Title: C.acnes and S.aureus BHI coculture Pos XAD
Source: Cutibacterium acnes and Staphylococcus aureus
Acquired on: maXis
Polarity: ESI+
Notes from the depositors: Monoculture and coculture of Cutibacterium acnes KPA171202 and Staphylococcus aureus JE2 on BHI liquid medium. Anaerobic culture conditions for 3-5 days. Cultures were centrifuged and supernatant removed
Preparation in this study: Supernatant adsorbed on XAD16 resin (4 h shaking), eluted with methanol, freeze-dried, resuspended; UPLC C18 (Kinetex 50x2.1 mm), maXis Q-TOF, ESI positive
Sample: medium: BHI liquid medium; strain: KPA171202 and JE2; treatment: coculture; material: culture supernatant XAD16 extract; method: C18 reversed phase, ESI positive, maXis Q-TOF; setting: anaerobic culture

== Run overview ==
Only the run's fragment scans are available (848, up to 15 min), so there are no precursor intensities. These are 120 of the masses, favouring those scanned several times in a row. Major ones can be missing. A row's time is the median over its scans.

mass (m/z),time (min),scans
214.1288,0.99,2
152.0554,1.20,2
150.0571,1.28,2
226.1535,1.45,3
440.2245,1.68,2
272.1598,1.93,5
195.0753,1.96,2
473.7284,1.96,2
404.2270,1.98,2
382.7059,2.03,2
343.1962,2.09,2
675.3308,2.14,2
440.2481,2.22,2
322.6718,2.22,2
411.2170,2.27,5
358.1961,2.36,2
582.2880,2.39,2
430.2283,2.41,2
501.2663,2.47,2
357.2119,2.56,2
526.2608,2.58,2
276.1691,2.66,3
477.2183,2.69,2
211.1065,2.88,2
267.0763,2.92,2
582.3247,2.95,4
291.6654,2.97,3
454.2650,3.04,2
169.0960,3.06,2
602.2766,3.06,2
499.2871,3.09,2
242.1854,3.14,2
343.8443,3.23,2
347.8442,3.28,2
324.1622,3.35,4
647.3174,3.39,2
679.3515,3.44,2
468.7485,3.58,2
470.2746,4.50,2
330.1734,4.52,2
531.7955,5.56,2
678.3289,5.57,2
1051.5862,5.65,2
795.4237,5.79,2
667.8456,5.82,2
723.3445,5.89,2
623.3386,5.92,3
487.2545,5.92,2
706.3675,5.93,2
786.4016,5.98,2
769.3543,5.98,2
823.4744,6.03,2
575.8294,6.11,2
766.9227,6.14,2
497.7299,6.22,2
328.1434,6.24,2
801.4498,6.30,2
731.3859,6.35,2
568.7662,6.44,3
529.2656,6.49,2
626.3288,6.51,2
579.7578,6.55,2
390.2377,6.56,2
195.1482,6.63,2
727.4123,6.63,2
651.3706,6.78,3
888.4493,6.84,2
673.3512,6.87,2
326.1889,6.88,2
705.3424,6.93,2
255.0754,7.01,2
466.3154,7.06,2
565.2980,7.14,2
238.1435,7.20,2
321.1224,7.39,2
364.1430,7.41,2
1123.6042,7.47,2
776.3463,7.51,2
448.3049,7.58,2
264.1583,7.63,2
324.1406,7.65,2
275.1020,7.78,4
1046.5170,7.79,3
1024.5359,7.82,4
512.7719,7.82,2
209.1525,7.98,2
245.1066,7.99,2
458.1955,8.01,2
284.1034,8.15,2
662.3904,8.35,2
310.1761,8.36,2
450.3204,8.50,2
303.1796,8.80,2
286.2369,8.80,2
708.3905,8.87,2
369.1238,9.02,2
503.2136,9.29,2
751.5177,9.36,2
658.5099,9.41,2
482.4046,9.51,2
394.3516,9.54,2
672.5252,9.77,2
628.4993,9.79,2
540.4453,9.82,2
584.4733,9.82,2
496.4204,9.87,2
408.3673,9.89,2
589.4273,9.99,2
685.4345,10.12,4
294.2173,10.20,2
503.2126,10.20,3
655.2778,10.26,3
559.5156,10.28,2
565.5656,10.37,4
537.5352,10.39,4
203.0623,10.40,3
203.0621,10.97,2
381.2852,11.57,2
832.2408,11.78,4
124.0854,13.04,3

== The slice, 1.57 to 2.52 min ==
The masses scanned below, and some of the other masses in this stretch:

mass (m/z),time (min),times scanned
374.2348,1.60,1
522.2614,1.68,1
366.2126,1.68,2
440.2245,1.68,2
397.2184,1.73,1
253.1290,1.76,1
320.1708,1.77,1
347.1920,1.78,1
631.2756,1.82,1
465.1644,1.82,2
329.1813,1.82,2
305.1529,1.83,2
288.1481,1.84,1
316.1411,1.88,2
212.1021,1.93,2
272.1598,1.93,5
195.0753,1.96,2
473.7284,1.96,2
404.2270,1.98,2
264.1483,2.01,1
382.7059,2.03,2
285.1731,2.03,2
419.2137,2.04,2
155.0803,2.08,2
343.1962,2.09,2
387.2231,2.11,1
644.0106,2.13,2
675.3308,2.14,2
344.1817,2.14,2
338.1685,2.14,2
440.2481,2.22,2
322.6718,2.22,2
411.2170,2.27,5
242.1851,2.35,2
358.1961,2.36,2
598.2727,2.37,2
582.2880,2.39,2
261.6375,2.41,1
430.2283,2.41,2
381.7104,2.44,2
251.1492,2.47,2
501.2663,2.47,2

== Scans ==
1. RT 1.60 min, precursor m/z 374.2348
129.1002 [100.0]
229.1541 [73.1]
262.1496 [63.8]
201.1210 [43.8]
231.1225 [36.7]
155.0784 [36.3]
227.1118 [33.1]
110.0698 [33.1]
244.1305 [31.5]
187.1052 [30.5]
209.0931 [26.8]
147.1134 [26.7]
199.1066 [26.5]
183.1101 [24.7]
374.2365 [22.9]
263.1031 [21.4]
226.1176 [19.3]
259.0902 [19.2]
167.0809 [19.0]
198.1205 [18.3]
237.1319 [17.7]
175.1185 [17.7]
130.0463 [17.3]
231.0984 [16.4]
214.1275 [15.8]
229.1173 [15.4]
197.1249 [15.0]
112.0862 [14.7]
Fragments with one fitting formula: 110.0698 C5H8N3+. Formula: undetermined. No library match.

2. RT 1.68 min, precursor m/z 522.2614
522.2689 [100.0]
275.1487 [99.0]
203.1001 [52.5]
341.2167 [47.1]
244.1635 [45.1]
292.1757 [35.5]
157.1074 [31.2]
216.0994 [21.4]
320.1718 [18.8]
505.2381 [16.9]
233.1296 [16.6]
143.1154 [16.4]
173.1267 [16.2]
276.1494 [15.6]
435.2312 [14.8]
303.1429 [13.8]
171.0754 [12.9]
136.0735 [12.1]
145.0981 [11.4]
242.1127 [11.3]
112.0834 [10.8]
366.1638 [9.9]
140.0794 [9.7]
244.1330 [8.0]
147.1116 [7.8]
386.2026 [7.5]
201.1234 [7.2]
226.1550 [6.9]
Fragments with one fitting formula: 147.1116 C6H15N2O2+. Formula: undetermined. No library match.

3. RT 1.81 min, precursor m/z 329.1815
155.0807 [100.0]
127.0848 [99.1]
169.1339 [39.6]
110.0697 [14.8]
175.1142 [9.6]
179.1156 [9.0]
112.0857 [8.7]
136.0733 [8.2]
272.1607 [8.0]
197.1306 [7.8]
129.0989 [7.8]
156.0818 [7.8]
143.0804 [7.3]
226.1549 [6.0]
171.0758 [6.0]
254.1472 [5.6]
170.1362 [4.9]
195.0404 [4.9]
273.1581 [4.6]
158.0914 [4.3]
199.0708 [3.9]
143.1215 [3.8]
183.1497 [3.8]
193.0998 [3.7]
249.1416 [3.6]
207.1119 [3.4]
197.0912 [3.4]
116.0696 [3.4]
C14H25N4O5+; most likely C14H24N4O5 as [M+H]+. No structure assigned. Class: Polypeptides.
Ranked candidates for C14H24N4O5 [M+H]+:
CC(C)C(NC(=O)C1CCCN1C(=O)CN)C(=O)NCC(=O)O (in silico) 17%
not listed 83%
Fragment ions:
254.1472: C12H20N3O3+ (loss of C2H5NO2)
179.1156: C10H15N2O+
171.0758: C7H11N2O3+
158.0914: C6H12N3O2+
155.0807: C7H11N2O2+
143.0804: C6H11N2O2+
127.0848: C6H11N2O+
112.0857: C5H10N3+
110.0697: C5H8N3+

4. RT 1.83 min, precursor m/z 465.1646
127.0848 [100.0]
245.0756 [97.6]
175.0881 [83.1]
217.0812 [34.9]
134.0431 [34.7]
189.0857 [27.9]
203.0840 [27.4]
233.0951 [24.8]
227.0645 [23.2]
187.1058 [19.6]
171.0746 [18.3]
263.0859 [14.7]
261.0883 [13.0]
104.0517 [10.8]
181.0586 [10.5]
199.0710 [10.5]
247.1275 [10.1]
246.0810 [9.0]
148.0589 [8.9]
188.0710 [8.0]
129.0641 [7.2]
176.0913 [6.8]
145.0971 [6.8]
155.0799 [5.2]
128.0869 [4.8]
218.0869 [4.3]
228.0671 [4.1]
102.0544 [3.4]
C17H29N4O9S+; most likely C17H28N4O9S as [M+H]+. No structure assigned. Class: Polypeptides.
Ranked candidates for C17H28N4O9S [M+H]+:
CSCCC(NC(=O)C(C)N)C(=O)NC(CCC(=O)O)C(=O)NC(CC(=O)O)C(=O)O (in silico) 22%
not listed 78%
Fragment ions:
263.0859: C9H15N2O7+
261.0883: C10H17N2O4S+
247.1275: C10H19N2O5+
245.0756: C9H13N2O6+
227.0645: C9H11N2O5+
217.0812: C8H13N2O5+
199.0710: C8H11N2O4+
189.0857: C7H13N2O4+
187.1058: C8H15N2O3+
181.0586: C8H9N2O3+
175.0881: C7H15N2OS+
171.0746: C7H11N2O3+
155.0799: C7H11N2O2+
148.0589: C5H10NO4+
145.0971: C6H13N2O2+
134.0431: C4H8NO4+
129.0641: C5H9N2O2+
127.0848: C6H11N2O+
104.0517: C4H10NS+

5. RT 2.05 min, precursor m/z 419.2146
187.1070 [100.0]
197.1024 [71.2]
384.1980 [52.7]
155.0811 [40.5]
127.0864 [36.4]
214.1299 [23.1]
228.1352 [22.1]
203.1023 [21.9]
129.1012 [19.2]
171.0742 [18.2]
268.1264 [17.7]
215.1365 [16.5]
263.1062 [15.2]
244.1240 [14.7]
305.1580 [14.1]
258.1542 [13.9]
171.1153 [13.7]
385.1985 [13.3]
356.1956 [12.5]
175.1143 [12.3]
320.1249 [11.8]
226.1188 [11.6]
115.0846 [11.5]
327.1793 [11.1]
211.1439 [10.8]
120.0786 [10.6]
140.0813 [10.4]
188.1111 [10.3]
Fragments with one fitting formula: 171.1153 C13H15+, 127.0864 C6H11N2O+. Formula: undetermined. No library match.

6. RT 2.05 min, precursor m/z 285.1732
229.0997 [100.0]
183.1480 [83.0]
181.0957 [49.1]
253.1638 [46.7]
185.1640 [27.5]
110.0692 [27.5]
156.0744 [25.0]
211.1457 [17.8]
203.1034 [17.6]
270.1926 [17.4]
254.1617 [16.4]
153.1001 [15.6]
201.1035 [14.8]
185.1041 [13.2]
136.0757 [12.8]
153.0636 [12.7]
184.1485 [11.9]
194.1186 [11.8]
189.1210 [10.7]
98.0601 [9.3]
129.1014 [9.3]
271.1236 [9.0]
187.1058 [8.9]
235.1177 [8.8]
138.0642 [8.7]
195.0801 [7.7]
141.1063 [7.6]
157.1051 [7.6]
Fragments with one fitting formula: 136.0757 C8H10NO+, 98.0601 C5H8NO+. Formula: undetermined. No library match.

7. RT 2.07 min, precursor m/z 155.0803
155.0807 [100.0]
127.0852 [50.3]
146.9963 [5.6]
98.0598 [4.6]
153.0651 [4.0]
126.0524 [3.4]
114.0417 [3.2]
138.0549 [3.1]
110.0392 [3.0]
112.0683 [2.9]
Composition C7H11N2O2+; not identified further. Class: Carboxylic acids and derivatives.
Fragment ions:
155.0807: C7H11N2O2+ (precursor)
138.0549: C7H8NO2+ (loss of NH3)
127.0852: C6H11N2O+ (loss of CO)
98.0598: C5H8NO+ (loss of C2H3NO)

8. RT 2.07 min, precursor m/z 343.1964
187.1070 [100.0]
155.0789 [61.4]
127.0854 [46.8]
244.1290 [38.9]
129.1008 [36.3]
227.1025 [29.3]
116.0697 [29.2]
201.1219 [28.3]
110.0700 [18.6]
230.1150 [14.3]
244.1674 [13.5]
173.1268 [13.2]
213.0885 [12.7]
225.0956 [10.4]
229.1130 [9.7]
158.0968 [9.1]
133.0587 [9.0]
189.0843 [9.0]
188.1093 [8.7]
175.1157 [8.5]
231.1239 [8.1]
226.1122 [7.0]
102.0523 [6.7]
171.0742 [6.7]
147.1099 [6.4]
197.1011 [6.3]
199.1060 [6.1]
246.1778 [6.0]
C15H27N4O5+; most likely C15H26N4O5 as [M+H]+. No structure assigned. Class: Polypeptides.
Ranked candidates for C15H26N4O5 [M+H]+:
CC(NC(=O)C1CCCN1C(=O)CNC(=O)C(N)C(C)C)C(=O)O (in silico) 12%
not listed 88%
Fragment ions:
246.1778: C11H24N3O3+ (loss of C4H3NO2)
244.1674: C14H20N4+•
230.1150: C14H16NO2+
227.1025: C13H13N3O+•
225.0956: C9H13N4O3+
201.1219: C9H17N2O3+
199.1060: C9H15N2O3+
197.1011: C8H13N4O2+
189.0843: C7H13N2O4+
187.1070: C8H15N2O3+
173.1268: C8H17N2O2+
171.0742: C7H11N2O3+
133.0587: C4H9N2O3+
129.1008: C6H13N2O+
127.0854: C6H11N2O+
116.0697: C5H10NO2+
110.0700: C5H8N3+

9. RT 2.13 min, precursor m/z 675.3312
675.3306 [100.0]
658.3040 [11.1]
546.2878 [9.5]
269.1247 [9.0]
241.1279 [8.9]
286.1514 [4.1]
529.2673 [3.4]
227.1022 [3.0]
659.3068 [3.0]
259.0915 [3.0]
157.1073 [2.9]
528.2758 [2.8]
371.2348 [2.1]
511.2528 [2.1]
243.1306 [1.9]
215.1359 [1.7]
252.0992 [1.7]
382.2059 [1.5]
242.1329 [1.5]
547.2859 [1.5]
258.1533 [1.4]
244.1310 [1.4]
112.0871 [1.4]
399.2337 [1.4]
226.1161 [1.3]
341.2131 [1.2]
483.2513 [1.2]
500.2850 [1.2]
C27H47N8O12+; most likely C27H46N8O12 as [M+H]+. No structure assigned. Class: Polypeptides.
Ranked candidates for C27H46N8O12 [M+H]+:
CC(C)CC(NC(=O)C(CCC(=O)O)NC(=O)C(N)CCCN=C(N)N)C(=O)NC(CCC(=O)O)C(=O)NC(CCC(=O)O)C(=O)O 16%
CCC(C)C(NC(=O)C(CCC(=O)O)NC(=O)C(N)CCCNC(=N)N)C(=O)NC(CCC(=O)O)C(=O)NC(CCC(=O)O)C(=O)O (in silico) 5%
not listed 79%
Fragment ions:
675.3306: C27H47N8O12+ (precursor)
258.1533: C10H20N5O3+
252.0992: C16H14NO2+
244.1310: C15H18NO2+
226.1161: C10H16N3O3+
157.1073: C6H13N4O+

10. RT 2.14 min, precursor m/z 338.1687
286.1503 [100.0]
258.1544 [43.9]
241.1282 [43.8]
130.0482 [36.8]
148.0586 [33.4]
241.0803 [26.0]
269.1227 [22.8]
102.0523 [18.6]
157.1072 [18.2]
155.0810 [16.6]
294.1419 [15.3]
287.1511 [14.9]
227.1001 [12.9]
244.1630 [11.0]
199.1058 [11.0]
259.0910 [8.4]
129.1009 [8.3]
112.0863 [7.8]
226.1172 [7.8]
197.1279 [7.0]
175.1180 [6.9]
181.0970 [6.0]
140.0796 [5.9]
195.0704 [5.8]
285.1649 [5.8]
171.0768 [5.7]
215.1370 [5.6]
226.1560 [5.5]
Fragments with one fitting formula: 130.0482 C5H8NO3+. Formula: undetermined. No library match.

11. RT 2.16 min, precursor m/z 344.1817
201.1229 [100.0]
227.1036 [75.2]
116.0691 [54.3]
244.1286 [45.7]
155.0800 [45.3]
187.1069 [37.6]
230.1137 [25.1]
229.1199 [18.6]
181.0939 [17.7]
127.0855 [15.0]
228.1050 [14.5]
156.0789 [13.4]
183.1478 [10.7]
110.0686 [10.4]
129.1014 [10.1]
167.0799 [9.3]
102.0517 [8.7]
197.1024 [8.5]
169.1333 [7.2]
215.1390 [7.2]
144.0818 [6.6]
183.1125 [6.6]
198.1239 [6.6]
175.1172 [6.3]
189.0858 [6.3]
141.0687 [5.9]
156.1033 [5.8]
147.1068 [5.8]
Best ion formula, uncertain: C15H26N3O6+.
Fragment ions:
229.1199: C13H15N3O+•
227.1036: C13H13N3O+•
201.1229: C9H17N2O3+
189.0858: C7H13N2O4+
187.1069: C8H15N2O3+
183.1478: C10H19N2O+
183.1125: C9H15N2O2+
169.1333: C9H17N2O+
167.0799: C8H11N2O2+
156.0789: C11H10N+
155.0800: C7H11N2O2+
141.0687: C11H9+
129.1014: C6H13N2O+
127.0855: C6H11N2O+
116.0691: C5H10NO2+

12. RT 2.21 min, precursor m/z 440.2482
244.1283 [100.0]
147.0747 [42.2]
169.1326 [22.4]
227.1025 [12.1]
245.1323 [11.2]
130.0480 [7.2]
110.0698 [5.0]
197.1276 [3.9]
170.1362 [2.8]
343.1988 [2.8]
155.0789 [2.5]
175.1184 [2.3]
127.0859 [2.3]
C20H34N5O6+; most likely C20H33N5O6 as [M+H]+. No structure assigned. Class: Polypeptides.
Ranked candidates for C20H33N5O6 [M+H]+:
CC(C)C(NC(=O)C1CCCN1)C(=O)N1CCCC1C(=O)NC(CCC(N)=O)C(=O)O (in silico) 24%
not listed 76%
Fragment ions:
244.1283: C10H18N3O4+
227.1025: C10H15N2O4+
169.1326: C9H17N2O+
147.0747: C5H11N2O3+
130.0480: C5H8NO3+
110.0698: C5H8N3+

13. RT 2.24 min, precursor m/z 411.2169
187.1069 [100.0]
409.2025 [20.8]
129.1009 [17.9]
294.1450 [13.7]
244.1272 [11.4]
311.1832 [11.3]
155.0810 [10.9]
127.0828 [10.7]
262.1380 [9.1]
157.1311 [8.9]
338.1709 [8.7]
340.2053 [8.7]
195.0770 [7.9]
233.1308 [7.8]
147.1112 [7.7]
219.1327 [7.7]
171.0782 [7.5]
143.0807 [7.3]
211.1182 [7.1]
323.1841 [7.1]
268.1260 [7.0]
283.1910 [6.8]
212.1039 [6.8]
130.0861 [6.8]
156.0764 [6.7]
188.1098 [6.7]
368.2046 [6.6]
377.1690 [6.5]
Fragments with one fitting formula: 147.1112 C6H15N2O2+, 130.0861 C6H12NO2+. Formula: undetermined. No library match.

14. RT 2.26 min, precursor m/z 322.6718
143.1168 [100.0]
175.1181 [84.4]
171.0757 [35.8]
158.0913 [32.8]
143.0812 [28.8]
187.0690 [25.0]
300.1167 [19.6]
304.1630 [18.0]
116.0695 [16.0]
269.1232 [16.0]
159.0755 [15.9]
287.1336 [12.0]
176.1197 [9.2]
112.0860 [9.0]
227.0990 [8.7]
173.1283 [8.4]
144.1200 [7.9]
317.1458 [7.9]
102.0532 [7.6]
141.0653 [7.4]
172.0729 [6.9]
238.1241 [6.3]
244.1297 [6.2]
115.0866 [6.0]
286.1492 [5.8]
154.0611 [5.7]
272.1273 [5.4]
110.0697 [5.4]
Fragments with one fitting formula: 116.0695 C5H10NO2+, 115.0866 C5H11N2O+, 102.0532 C4H8NO2+. Formula: undetermined. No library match.

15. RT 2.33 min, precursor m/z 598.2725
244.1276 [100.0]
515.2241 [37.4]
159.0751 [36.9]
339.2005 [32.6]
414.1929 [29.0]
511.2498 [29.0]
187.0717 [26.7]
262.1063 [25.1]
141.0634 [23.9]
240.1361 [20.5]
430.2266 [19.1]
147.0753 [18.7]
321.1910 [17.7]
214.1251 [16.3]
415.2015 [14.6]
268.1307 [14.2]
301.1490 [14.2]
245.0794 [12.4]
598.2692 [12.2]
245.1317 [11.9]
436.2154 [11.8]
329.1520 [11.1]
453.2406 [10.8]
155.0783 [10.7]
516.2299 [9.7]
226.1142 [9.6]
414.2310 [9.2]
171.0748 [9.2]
Fragments with one fitting formula: 171.0748 C7H11N2O3+, 159.0751 C6H11N2O3+. Formula: undetermined. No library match.

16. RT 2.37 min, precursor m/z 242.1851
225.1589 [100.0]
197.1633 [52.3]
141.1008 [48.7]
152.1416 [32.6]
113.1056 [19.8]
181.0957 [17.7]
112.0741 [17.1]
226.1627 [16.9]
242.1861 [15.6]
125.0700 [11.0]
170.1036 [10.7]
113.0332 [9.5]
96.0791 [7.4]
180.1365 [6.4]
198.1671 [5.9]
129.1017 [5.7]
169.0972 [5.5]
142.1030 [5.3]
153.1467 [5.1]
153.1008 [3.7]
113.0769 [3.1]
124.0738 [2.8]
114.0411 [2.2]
C12H24N3O2+; most likely C12H23N3O2 as [M+H]+. No structure assigned.
Ranked candidates for C12H23N3O2 [M+H]+:
3-(4-aminobutyl)-6-(2-methylpropyl)piperazine-2,5-dione, CC(C)CC1NC(=O)C(CCCCN)NC1=O 25%
3-(4-aminobutyl)-6-[(2S)-butan-2-yl]piperazine-2,5-dione, CCC(C)C1NC(=O)C(CCCCN)NC1=O (in silico) 6%
not listed 69%
Fragment ions:
242.1861: C12H24N3O2+ (precursor)
225.1589: C12H21N2O2+ (loss of NH3)
197.1633: C11H21N2O+ (loss of CH3NO)
180.1365: C11H18NO+ (loss of CH6N2O)
152.1416: C10H18N+ (loss of C2H6N2O2)
141.1008: C7H13N2O+
129.1017: C6H13N2O+
125.0700: C6H9N2O+
113.1056: C6H13N2+
113.0332: C4H5N2O2+
112.0741: C6H10NO+
96.0791: C6H10N+

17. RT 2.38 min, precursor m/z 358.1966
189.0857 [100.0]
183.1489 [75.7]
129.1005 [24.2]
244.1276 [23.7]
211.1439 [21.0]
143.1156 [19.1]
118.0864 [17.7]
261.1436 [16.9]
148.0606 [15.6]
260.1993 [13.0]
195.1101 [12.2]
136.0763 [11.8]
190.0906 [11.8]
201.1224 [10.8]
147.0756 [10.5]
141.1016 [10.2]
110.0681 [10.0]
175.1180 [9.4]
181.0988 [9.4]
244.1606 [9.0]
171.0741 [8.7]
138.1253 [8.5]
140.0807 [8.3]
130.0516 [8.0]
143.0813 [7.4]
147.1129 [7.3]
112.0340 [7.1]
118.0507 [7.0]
C16H28N3O6+; most likely C16H27N3O6 as [M+H]+. No structure assigned.
Fragment ions:
261.1436: C11H21N2O5+ (loss of C5H7NO)
244.1276: C10H18N3O4+
211.1439: C11H19N2O2+
201.1224: C9H17N2O3+
195.1101: C10H15N2O2+
189.0857: C7H13N2O4+
183.1489: C10H19N2O+
181.0988: C14H13+
171.0741: C7H11N2O3+
147.0756: C5H11N2O3+
143.0813: C6H11N2O2+
141.1016: C7H13N2O+
140.0807: C6H10N3O+
129.1005: C6H13N2O+
118.0864: C5H12NO2+

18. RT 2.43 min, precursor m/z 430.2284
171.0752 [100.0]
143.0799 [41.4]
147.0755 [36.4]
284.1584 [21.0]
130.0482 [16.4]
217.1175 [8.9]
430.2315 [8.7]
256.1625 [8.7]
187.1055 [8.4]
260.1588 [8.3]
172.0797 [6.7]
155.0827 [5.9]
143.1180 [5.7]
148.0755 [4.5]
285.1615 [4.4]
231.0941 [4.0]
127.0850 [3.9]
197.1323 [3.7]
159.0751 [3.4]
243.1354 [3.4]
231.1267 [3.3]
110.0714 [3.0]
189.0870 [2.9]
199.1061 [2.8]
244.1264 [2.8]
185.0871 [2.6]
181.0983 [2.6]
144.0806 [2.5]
C18H32N5O7+; most likely C18H31N5O7 as [M+H]+. No structure assigned.
Fragment ions:
430.2315: C18H32N5O7+ (precursor)
284.1584: C13H22N3O4+
260.1588: C11H22N3O4+
256.1625: C12H22N3O3+
217.1175: C9H17N2O4+
187.1055: C8H15N2O3+
171.0752: C7H11N2O3+
148.0755: C9H10NO+
147.0755: C5H11N2O3+
143.0799: C6H11N2O2+
130.0482: C5H8NO3+

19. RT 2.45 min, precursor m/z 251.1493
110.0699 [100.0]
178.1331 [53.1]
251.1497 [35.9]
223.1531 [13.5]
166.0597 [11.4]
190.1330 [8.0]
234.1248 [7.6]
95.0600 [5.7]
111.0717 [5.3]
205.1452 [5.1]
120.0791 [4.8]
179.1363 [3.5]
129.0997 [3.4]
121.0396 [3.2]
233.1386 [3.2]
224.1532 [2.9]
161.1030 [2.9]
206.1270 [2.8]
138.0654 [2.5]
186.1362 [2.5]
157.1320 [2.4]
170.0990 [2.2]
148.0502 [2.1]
Composition C12H19N4O2+; not identified further. Class: Carboxylic acids and derivatives.
Fragment ions:
251.1497: C12H19N4O2+ (precursor)
223.1531: C11H19N4O+ (loss of CO)
190.1330: C11H16N3+ (loss of CH3NO2)
178.1331: C10H16N3+ (loss of C2H3NO2)
166.0597: C7H8N3O2+ (loss of C5H11N)
120.0791: C8H10N+
110.0699: C5H8N3+
95.0600: C5H7N2+

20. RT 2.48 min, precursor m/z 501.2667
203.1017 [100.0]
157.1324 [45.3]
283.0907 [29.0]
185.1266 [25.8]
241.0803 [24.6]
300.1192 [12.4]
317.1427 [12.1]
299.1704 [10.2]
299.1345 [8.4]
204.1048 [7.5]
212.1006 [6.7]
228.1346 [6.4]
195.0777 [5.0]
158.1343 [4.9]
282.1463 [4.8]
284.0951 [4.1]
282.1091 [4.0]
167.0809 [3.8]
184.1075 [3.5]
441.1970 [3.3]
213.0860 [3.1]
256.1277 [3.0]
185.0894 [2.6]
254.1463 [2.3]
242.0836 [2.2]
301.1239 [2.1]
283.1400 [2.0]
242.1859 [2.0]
C21H37N6O8+; most likely C21H36N6O8 as [M+H]+. No structure assigned. Class: Polypeptides.
Ranked candidates for C21H36N6O8 [M+H]+:
CC(C)CC(NC(=O)C(C)N)C(=O)NC(CC(N)=O)C(=O)N1CCCC1C(=O)NC(CO)C(=O)O (in silico) 7%
CCC(C)C(NC(=O)C(C)N)C(=O)NC(CC(N)=O)C(=O)N1CCCC1C(=O)NC(CO)C(=O)O (in silico) 4%
not listed 89%
Fragment ions:
317.1427: C12H21N4O6+
300.1192: C14H20O7+•
283.0907: C12H15N2O6+
282.1463: C18H20NO2+
212.1006: C9H14N3O3+
185.1266: C9H17N2O2+
157.1324: C8H17N2O+

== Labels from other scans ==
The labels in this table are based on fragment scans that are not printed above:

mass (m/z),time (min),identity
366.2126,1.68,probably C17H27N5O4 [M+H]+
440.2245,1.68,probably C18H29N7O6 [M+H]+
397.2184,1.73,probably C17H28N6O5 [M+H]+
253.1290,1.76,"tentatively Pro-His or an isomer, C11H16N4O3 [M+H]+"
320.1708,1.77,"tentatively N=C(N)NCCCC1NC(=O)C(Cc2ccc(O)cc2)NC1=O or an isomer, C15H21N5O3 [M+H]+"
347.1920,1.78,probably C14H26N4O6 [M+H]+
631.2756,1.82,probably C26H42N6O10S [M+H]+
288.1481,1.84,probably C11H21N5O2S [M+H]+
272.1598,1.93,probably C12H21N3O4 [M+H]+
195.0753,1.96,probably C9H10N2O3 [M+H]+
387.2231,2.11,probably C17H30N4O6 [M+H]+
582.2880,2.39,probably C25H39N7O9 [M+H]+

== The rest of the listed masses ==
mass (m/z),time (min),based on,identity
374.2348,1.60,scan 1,not assigned
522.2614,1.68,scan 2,not assigned
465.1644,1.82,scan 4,probably C17H28N4O9S [M+H]+
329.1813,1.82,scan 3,probably C14H24N4O5 [M+H]+
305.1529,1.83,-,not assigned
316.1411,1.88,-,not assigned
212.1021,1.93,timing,probably [M+NH4]+ of the molecule that gives 195.0753 (C9H10N2O3)
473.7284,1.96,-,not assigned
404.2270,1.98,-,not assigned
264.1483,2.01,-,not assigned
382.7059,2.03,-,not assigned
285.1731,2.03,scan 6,not assigned
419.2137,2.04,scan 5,not assigned
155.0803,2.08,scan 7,C7H11N2O2+
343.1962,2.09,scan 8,probably C15H26N4O5 [M+H]+
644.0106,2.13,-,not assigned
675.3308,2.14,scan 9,probably C27H46N8O12 [M+H]+
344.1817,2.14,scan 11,tentatively C15H26N3O6+
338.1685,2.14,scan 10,not assigned
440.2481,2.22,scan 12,probably C20H33N5O6 [M+H]+
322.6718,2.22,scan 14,not assigned
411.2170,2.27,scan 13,not assigned
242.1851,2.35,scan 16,probably C12H23N3O2 [M+H]+
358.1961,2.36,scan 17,probably C16H27N3O6 [M+H]+
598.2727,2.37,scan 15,not assigned
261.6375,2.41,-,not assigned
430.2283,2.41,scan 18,probably C18H31N5O7 [M+H]+
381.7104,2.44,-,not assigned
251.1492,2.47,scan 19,C12H19N4O2+
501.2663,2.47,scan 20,probably C21H36N6O8 [M+H]+

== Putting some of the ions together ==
- At 1.96 min, 2 masses probably come from one molecule, C9H10N2O3: 195.0753 [M+H]+ and 212.1021 [M+NH4]+.